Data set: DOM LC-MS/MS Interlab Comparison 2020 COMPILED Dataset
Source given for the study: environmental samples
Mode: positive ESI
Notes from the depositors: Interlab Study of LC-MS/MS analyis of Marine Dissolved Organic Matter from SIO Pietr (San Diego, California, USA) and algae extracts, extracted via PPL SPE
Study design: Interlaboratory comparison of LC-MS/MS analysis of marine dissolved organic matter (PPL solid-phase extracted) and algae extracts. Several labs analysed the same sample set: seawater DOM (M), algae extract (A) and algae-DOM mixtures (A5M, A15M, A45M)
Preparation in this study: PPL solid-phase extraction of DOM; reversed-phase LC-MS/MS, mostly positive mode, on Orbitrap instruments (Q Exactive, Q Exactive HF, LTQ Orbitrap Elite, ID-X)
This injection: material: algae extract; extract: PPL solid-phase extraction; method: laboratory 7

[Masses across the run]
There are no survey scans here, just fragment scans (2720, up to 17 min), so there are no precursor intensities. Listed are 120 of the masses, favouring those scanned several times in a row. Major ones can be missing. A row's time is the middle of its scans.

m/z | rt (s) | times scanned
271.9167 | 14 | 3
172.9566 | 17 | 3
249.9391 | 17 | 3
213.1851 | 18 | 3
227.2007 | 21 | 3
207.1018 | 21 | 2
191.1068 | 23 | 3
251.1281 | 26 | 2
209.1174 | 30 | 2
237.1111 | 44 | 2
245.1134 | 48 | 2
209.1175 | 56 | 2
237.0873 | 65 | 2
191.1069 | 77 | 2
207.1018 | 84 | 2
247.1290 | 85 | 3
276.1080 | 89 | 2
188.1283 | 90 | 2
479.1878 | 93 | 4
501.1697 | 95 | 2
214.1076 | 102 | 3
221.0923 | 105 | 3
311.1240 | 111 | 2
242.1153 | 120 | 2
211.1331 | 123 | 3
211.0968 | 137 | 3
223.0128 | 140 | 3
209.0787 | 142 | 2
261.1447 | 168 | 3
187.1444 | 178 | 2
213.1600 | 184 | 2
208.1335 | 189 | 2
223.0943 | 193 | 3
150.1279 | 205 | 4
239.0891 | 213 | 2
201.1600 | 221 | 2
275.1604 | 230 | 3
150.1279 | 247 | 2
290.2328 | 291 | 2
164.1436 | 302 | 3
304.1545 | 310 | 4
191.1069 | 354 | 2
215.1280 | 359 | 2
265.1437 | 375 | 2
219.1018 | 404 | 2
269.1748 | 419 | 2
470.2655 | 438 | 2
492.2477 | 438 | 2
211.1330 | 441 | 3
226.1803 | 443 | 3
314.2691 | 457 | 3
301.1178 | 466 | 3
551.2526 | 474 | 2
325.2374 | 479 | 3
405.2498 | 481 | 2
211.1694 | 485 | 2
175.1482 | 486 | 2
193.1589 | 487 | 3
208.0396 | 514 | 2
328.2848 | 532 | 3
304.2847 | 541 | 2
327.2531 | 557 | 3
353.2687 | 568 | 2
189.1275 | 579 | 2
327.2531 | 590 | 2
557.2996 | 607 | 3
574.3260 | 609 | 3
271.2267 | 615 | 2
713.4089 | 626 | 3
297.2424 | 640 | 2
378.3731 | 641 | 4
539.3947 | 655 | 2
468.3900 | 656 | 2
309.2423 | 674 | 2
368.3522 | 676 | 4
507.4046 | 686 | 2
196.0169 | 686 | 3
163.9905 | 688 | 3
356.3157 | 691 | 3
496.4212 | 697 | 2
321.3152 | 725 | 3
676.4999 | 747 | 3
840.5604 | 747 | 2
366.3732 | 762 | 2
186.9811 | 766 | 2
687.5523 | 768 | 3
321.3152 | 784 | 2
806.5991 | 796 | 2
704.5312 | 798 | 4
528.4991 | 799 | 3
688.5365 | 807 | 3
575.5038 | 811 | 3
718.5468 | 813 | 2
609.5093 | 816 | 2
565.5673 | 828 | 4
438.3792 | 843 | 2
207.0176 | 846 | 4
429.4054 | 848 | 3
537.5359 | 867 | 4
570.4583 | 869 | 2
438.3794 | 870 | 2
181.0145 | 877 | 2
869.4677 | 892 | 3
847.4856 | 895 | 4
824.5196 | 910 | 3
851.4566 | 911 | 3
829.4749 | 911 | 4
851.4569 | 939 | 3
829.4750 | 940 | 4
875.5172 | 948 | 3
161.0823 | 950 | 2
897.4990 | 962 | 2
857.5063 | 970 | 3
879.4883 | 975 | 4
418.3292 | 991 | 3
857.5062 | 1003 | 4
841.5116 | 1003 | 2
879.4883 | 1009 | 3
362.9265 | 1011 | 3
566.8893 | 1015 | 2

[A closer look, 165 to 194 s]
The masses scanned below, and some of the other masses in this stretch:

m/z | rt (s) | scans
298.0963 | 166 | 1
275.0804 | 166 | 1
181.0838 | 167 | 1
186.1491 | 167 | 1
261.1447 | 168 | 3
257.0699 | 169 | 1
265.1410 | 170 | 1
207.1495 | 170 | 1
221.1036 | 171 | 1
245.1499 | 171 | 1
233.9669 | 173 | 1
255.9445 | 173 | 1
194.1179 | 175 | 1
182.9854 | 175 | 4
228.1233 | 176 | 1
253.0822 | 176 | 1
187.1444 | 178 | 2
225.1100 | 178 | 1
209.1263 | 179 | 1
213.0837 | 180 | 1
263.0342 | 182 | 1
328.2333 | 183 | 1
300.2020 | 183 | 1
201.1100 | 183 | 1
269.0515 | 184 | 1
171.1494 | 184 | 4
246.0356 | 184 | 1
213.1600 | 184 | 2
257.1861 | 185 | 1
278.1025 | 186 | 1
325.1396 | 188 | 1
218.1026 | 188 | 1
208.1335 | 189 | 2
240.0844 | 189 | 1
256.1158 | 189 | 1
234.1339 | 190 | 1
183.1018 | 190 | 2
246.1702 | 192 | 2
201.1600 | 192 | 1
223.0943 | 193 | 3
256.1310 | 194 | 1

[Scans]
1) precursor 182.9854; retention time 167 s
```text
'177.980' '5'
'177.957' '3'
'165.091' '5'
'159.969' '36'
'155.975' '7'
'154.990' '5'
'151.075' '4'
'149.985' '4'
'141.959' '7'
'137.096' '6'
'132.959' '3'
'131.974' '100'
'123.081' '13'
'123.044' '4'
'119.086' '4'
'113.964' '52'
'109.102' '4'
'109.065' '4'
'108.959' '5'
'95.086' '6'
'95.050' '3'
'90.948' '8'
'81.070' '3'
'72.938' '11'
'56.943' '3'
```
Probably not a sample metabolite as such: iron adduct ion, FeC5H7N2O2+. This scan alone may not settle the call. Estimated probability 0.92.

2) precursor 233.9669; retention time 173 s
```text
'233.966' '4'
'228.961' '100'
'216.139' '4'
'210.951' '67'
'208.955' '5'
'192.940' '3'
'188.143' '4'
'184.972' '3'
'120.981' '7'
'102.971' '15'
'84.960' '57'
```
Reads as inorganic or metal-containing ion. Estimated probability 0.80.

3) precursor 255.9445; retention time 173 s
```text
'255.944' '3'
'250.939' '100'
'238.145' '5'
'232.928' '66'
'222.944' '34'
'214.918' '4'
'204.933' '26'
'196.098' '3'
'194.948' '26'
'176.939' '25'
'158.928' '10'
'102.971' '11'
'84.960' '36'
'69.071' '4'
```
Reads as inorganic or metal-containing ion. Estimated probability 0.80.

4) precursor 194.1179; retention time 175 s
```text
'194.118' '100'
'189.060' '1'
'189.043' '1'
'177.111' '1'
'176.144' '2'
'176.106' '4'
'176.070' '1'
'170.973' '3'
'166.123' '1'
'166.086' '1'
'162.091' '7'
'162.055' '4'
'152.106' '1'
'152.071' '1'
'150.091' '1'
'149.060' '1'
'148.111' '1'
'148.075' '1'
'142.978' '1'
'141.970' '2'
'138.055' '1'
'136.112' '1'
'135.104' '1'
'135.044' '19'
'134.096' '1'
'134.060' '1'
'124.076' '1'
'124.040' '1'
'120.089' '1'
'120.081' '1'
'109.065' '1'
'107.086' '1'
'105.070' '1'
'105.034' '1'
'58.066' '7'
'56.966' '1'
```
Neutral losses: CH4O to 162.091, C3H9N to 135.044. Likely formula C11H15NO2 ([M+H]+, ion C11H16NO2+). Estimated probability 0.81.

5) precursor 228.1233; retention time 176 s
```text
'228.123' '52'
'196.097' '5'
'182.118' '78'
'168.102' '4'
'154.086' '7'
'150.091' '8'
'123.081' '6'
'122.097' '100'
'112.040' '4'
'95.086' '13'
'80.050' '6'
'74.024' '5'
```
Likely formula C11H17NO4 ([M+H]+, ion C11H18NO4+). Estimated probability 0.91. Likely class: Carboxylic acids and derivatives.
Candidates for C11H17NO4 [M+H]+, with the chance of each: 15% C=C(C)C1CNC(C(=O)O)C1CC(=O)OC (in silico) | 85% other

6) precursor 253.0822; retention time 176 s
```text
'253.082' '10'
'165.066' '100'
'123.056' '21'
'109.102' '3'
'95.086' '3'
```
Ion formula C11H13N2O5+; adduct and structure open. Estimated probability 0.94.

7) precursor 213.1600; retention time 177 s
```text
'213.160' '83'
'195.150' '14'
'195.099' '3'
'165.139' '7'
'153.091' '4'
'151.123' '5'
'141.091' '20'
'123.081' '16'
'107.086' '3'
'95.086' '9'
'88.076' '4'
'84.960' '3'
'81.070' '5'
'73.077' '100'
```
Ion formula C11H21N2O2+; adduct and structure open. Estimated probability 0.99.

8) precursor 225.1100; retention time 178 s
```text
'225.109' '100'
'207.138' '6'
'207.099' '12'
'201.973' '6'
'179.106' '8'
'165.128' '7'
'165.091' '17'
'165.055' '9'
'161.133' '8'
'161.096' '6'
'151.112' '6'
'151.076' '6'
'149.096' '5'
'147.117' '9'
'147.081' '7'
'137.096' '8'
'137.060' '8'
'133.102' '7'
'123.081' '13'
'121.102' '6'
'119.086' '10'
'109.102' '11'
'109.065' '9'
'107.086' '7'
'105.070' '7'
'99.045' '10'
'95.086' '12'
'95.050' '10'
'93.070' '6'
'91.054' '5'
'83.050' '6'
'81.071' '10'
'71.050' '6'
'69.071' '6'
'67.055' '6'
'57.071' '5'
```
Neutral losses: CH2O2 to 179.106. Best ion formula, uncertain: C10H18NaO4+. The call may need more than this one scan. Estimated probability 0.67.

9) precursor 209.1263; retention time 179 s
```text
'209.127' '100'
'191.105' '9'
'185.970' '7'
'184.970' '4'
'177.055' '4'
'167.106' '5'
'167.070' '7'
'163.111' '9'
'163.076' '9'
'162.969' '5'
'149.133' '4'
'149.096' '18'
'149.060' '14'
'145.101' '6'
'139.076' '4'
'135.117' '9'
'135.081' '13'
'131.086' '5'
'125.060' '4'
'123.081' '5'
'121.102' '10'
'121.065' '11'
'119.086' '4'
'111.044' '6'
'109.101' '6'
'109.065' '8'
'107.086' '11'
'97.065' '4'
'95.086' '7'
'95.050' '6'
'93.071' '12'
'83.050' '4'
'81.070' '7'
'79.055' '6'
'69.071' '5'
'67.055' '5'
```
Likely formula C9H18N2O2 ([M+Na]+, ion C9H18N2NaO2+). This ion alone may not settle the call. Estimated probability 0.74.

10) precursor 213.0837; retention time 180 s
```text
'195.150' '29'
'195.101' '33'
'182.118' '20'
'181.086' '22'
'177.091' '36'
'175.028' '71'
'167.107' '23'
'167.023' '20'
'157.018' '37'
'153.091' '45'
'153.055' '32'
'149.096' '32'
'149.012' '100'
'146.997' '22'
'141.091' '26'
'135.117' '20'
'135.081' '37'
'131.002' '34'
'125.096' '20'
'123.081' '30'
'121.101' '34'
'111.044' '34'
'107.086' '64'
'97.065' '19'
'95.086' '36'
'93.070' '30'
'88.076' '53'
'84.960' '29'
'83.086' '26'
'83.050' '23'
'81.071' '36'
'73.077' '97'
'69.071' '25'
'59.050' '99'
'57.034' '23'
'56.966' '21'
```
Small ions: 149.096 C10H13O+, 141.091 C8H13O2+, 135.081 C9H11O+, 88.076 C4H10NO+, 73.077 C3H9N2+.

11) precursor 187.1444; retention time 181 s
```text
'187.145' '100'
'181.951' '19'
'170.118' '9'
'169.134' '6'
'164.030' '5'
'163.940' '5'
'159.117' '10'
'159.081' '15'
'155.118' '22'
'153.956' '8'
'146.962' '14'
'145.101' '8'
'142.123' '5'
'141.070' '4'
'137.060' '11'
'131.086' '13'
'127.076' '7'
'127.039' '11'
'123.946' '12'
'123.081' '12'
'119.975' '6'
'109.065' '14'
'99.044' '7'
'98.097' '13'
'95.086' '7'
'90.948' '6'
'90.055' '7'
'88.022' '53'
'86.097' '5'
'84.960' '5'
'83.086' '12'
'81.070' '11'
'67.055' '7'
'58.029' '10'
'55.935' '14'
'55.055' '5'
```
Comes out with scan 9, and together they fit one molecule, C9H18N2O2, as [M+Na]+ there and [M+H]+ here. That would make the ion C9H19N2O2+.

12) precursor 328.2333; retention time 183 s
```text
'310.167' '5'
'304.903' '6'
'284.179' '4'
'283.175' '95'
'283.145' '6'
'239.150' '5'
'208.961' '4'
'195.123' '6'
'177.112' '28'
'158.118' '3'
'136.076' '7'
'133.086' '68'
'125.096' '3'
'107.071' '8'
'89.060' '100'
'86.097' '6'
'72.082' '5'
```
Neutral losses: C2H7N to 283.175. Tentatively CCOCCOCCOCCOCCOCCOCCO (C14H30O7, [M+NH4]+). Estimated probability 0.62. Likely class: Organooxygen compounds.
Candidates for C14H30O7 [M+NH4]+, with the chance of each: 62% CCOCCOCCOCCOCCOCCOCCO | 38% other

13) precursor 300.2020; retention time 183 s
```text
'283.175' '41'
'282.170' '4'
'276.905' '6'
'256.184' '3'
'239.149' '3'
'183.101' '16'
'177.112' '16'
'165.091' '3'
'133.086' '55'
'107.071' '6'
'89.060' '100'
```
[M+NH4]+ of C12H26O7: Hexaethylene glycol, OCCOCCOCCOCCOCCOCCO. Estimated probability 0.92.
Candidates for C12H26O7 [M+NH4]+, with the chance of each: 92% Hexaethylene glycol, OCCOCCOCCOCCOCCOCCO | 8% other

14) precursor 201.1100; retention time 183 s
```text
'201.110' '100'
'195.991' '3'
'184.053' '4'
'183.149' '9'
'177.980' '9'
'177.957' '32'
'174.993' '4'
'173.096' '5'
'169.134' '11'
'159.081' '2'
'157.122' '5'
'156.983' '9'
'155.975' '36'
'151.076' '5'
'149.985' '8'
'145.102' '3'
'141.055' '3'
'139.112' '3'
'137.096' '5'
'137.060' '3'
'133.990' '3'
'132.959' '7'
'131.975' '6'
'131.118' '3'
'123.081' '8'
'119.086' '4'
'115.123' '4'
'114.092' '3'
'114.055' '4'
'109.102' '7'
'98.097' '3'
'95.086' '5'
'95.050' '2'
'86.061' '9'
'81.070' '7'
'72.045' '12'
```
Ion formula C8H18NaO4+; adduct and structure open. This ion alone may not settle the call.

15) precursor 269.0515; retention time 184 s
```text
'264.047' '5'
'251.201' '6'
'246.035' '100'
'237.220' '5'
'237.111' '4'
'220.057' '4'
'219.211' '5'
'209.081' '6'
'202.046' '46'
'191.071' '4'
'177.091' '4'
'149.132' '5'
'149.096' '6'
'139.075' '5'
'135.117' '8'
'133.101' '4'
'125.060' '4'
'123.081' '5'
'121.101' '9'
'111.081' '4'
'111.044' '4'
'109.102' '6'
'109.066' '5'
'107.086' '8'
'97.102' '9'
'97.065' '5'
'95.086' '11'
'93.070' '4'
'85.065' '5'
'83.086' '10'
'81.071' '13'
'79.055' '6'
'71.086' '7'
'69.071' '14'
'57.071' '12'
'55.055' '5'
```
No annotation.

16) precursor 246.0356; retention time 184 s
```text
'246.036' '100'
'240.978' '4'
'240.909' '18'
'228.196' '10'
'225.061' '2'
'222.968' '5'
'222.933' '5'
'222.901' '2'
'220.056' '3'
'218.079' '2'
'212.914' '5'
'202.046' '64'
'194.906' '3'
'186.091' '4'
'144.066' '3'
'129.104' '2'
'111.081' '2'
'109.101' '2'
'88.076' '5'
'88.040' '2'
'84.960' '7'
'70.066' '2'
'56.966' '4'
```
Neutral losses: CO2 to 202.046.

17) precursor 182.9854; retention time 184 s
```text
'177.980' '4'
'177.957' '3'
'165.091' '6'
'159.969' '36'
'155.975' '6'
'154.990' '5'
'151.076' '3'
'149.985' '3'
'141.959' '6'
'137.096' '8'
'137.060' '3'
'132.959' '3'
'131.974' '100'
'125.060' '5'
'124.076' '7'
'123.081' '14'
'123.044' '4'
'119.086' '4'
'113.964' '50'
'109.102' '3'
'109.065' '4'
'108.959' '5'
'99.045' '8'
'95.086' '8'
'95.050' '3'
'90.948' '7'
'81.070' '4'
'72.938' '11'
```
Probably not a sample metabolite as such: iron adduct ion, FeC5H7N2O2+. This scan alone may not settle the call. Estimated probability 0.92.

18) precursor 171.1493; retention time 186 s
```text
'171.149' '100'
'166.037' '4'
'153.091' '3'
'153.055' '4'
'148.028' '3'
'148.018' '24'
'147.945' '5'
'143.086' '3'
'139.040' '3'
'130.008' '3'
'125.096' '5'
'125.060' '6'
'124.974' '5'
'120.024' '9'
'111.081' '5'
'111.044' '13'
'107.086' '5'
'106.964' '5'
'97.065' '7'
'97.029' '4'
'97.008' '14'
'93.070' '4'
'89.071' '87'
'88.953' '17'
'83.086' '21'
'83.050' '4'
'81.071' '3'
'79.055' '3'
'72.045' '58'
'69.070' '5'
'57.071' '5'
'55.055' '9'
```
Likely formula C9H18N2O ([M+H]+, ion C9H19N2O+). Estimated probability 0.89.
Candidates for C9H18N2O [M+H]+, with the chance of each: 34% 3-Cyclohexyl-1,1-dimethylurea, CN(C)C(=O)NC1CCCCC1 | 66% other

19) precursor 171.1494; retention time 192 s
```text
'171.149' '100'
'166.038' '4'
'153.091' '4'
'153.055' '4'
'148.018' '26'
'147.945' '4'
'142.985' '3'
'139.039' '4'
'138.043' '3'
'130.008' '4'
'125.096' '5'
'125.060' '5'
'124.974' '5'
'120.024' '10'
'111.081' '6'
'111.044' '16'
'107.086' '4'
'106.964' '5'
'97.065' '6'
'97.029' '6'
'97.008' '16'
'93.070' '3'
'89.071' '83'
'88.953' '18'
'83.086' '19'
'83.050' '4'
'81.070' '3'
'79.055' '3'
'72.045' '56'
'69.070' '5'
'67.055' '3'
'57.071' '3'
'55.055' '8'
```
Likely formula C9H18N2O ([M+H]+, ion C9H19N2O+). Estimated probability 0.89.
Candidates for C9H18N2O [M+H]+, with the chance of each: 34% 3-Cyclohexyl-1,1-dimethylurea, CN(C)C(=O)NC1CCCCC1 | 66% other

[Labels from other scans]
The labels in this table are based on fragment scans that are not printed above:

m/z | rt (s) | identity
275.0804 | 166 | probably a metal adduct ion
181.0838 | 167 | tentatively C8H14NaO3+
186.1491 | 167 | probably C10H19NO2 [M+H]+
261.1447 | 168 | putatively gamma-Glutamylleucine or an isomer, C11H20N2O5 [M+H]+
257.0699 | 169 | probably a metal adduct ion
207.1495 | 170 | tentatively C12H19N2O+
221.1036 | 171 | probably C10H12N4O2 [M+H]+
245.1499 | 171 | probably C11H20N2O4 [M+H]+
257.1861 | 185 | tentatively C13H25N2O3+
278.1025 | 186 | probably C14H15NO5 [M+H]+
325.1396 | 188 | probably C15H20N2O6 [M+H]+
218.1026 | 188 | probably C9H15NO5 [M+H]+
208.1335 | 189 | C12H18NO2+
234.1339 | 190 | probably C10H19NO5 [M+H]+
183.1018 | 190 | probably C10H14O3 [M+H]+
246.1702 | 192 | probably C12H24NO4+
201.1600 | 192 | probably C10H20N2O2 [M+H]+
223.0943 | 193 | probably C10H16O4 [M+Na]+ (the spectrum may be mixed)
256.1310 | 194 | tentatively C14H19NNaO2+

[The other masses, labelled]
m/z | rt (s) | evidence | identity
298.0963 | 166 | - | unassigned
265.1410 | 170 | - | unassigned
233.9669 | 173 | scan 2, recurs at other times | probably an inorganic or metal-containing ion (perhaps background, or a peak's tail)
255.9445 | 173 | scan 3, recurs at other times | probably an inorganic or metal-containing ion (perhaps background, or a peak's tail)
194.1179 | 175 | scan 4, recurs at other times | probably C11H15NO2 [M+H]+ (perhaps background, or a peak's tail)
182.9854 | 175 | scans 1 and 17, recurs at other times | probably an iron adduct ion (perhaps background, or a peak's tail)
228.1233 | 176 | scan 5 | probably C11H17NO4 [M+H]+
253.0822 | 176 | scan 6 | C11H13N2O5+
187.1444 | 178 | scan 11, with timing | probably [M+H]+ of the molecule that gives 209.1263 (C9H18N2O2)
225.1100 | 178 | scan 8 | tentatively C10H18NaO4+
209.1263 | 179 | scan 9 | probably C9H18N2O2 [M+Na]+
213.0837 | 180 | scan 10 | unassigned
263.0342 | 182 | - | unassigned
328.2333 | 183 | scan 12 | tentatively CCOCCOCCOCCOCCOCCOCCO, C14H30O7 [M+NH4]+, usually a lab contaminant
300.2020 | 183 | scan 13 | Hexaethylene glycol, C12H26O7 [M+NH4]+, usually a lab contaminant
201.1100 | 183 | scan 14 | probably C8H18NaO4+
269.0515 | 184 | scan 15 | unassigned
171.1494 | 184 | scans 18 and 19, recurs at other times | probably C9H18N2O [M+H]+ (perhaps background, or a peak's tail)
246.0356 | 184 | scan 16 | unassigned
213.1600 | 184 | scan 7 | C11H21N2O2+
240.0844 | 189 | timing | probably [M+Na]+ of the molecule that gives 218.1026 (C9H15NO5)
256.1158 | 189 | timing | probably [M+Na]+ of the molecule that gives 234.1339 (C10H19NO5)

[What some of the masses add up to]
- At 179 s, 2 masses probably come from one molecule, C9H18N2O2: 209.1263 [M+Na]+ and 187.1444 [M+H]+.
- At 188 s, 2 masses probably come from one molecule, C9H15NO5: 218.1026 [M+H]+ and 240.0844 [M+Na]+.
- At 190 s, 2 masses probably come from one molecule, C10H19NO5: 234.1339 [M+H]+ and 256.1158 [M+Na]+.